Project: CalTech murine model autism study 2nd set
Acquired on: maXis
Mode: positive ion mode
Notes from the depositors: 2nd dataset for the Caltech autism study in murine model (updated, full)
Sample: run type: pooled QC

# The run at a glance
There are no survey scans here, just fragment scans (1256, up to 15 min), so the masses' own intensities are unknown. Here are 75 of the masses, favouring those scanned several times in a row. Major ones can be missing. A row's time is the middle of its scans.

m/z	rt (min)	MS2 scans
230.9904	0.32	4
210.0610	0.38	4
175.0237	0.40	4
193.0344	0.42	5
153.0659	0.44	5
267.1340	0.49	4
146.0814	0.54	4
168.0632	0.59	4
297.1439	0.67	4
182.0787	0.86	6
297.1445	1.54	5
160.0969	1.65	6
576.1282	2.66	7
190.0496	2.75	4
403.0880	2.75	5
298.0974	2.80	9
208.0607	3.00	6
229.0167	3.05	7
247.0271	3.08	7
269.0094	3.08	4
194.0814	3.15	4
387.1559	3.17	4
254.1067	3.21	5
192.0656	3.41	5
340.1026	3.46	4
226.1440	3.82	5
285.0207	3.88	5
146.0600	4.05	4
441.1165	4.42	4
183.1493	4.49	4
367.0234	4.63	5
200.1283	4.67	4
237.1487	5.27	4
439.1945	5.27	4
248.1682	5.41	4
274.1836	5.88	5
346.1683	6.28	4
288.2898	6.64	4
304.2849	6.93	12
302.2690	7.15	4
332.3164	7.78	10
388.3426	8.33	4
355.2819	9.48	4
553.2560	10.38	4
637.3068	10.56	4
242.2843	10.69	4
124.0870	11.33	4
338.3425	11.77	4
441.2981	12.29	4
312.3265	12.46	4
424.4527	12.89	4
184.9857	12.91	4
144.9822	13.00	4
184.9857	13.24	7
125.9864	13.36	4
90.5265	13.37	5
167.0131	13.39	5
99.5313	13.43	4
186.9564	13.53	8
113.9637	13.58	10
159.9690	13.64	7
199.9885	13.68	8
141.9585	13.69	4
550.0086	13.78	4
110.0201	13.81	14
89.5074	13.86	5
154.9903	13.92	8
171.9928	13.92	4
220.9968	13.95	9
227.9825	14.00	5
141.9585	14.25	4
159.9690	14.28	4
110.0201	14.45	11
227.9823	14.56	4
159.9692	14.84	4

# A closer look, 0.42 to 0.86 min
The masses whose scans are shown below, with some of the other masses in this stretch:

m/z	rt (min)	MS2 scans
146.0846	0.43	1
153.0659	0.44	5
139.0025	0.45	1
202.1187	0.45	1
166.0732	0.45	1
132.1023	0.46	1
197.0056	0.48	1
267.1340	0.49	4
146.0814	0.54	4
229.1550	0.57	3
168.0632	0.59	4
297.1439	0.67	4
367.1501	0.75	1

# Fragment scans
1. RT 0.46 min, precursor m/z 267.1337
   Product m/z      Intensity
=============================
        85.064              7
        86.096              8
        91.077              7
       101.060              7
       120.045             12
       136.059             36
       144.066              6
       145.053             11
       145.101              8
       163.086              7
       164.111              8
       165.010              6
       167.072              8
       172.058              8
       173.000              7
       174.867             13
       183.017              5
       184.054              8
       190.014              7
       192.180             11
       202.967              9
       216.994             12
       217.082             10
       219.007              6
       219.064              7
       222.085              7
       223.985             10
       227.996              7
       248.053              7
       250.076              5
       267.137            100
No formula scored well. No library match.

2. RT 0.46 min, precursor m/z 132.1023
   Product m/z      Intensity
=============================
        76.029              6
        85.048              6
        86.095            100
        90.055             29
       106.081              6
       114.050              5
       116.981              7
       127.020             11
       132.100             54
Losses from the precursor: C3H6 to 90.055. Tentative formulas, best first: C6H14NO2+, score 0.71. The first would be C6H13NO2 as [M+H]+. Assuming C6H14NO2+: fragment formulas: 90.055 C3H8NO2+, 86.095 C5H12N+. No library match.

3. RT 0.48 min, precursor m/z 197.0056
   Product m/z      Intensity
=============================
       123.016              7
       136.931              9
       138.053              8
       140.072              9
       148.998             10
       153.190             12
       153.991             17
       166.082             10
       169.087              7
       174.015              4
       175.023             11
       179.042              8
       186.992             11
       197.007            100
Ion formula C6H6NaO6+; adduct and structure open. Another ion of the same compound would help confirm this.

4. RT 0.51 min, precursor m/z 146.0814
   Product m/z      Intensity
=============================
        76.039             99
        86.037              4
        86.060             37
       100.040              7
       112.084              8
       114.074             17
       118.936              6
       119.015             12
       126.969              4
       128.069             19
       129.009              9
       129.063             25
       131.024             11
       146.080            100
Losses from the precursor: C2H4O2 to 86.060. Tentative formulas, best first: C6H12NO3+, score 0.76. The first would be C6H11NO3 as [M+H]+. Assuming C6H12NO3+: assigned ions: 100.040 C4H6NO2+, 86.060 C4H8NO+, 76.039 C2H6NO2+. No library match.

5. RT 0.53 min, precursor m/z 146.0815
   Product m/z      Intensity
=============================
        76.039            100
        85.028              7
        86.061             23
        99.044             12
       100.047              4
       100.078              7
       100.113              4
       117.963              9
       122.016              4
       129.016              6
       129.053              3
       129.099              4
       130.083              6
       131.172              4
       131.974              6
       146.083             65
Ion C6H12NO3+, likely [M+H]+ of C6H11NO3; structure open. This scan alone may not settle the call.
Peak formulas, by exact mass:
  76.039 C2H6NO2+
  85.028 C4H5O2+
  86.061 C4H8NO+
  99.044 C5H7O2+
  146.083 C6H12NO3+ (precursor)

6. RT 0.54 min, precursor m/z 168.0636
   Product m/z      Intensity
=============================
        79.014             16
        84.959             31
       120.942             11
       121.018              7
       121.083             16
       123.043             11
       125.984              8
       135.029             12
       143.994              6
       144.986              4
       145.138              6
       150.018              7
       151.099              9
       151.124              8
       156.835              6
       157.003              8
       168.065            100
Comes out with scan 5, and the two masses fit one molecule, C6H11NO3, as [M+H]+ there and [M+Na]+ here. The ion is then C6H11NNaO3+.

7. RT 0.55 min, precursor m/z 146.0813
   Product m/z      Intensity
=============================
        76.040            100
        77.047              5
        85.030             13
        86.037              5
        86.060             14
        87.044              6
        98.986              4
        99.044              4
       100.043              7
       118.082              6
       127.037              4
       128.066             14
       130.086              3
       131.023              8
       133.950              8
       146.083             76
Ion C6H12NO3+, likely [M+H]+ of C6H11NO3; structure open.
Peak formulas, by exact mass:
  76.040 C2H6NO2+
  86.060 C4H8NO+
  87.044 C4H7O2+
  99.044 C5H7O2+
  146.083 C6H12NO3+ (precursor)

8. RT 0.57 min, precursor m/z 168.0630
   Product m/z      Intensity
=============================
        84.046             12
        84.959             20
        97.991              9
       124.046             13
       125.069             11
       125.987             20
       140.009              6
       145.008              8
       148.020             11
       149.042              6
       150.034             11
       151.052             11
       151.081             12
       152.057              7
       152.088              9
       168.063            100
Comes out with scan 5, and the two masses fit one molecule, C6H11NO3, as [M+H]+ there and [M+Na]+ here. The ion is then C6H11NNaO3+.

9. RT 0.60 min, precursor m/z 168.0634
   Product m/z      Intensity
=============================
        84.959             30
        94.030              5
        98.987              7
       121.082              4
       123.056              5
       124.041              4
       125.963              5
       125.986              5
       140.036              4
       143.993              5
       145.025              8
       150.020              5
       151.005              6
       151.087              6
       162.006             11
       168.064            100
Comes out with scan 5, and together they fit one molecule, C6H11NO3, as [M+H]+ there and [M+Na]+ here. Without that clue: No formula scored well. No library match.

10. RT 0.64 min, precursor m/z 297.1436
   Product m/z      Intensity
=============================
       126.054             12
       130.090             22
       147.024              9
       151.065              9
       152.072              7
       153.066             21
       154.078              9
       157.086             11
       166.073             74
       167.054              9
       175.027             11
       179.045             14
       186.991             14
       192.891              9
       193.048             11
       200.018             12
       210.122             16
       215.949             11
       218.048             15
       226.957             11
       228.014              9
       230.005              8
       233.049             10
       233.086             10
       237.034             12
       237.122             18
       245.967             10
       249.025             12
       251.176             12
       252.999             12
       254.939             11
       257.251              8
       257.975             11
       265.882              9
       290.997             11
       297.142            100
Losses from the precursor: C2H4O2 to 237.122. No formula scored well. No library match.

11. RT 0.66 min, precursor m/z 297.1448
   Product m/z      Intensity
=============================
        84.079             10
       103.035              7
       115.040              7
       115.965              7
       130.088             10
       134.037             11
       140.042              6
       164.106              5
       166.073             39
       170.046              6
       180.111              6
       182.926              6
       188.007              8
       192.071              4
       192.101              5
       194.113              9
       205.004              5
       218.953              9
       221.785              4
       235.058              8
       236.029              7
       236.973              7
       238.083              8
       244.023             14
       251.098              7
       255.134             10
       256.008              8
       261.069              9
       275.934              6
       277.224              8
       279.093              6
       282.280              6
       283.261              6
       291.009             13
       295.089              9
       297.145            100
Losses from the precursor: C2H2O to 255.134. No formula scored well. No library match.

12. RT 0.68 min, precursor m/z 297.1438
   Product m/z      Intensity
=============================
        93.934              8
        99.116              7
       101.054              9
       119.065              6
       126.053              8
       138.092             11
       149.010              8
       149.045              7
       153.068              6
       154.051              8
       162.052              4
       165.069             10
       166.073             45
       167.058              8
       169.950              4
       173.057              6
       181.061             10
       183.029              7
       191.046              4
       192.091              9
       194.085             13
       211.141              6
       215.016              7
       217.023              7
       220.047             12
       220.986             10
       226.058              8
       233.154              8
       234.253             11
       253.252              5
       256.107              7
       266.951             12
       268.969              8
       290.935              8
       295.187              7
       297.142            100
Tentative formulas, best first: C14H21N2O5+, score 0.13. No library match.

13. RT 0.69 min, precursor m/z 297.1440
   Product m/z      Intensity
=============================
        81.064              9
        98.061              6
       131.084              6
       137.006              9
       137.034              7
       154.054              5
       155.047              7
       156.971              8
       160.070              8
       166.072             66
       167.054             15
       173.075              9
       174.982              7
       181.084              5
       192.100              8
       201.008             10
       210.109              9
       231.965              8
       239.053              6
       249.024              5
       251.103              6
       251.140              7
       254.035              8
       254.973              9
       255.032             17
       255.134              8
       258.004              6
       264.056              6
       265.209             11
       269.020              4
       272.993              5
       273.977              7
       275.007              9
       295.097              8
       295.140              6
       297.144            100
Losses from the precursor: C2H2O to 255.134, CH2O2 to 251.140. Tentative formulas, best first: C14H21N2O5+, score 0.20. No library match.

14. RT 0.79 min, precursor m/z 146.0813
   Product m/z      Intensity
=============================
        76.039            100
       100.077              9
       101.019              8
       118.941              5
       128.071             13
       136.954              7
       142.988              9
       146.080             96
Ion C6H12NO3+, likely [M+H]+ of C6H11NO3; structure open. This scan alone may not settle the call.
Peak formulas, by exact mass:
  76.039 C2H6NO2+
  100.077 C5H10NO+
  128.071 C6H10NO2+
  146.080 C6H12NO3+ (precursor)

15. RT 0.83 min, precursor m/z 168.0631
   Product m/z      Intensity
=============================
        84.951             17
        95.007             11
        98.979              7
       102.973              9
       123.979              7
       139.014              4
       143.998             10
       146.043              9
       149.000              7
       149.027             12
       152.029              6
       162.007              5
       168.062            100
This mass peaks at the same time as that of scan 5, and the two masses fit one molecule, C6H11NO3, as [M+H]+ there and [M+Na]+ here. That would make the ion C6H11NNaO3+.

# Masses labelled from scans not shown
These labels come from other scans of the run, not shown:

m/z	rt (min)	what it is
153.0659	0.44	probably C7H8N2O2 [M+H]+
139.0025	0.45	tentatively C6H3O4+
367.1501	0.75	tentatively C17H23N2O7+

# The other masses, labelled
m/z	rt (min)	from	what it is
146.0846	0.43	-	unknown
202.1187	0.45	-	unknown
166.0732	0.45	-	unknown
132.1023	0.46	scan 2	unknown
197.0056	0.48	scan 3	probably C6H6NaO6+
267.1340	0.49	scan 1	unknown
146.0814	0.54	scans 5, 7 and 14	probably C6H11NO3 [M+H]+
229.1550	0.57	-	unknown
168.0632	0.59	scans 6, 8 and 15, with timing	probably [M+Na]+ of the molecule that gives 146.0814 (C6H11NO3)
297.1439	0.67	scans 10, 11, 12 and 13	unknown

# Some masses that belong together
- At 0.54 min, 2 masses probably come from one molecule, C6H11NO3: 146.0814 [M+H]+ and 168.0632 [M+Na]+.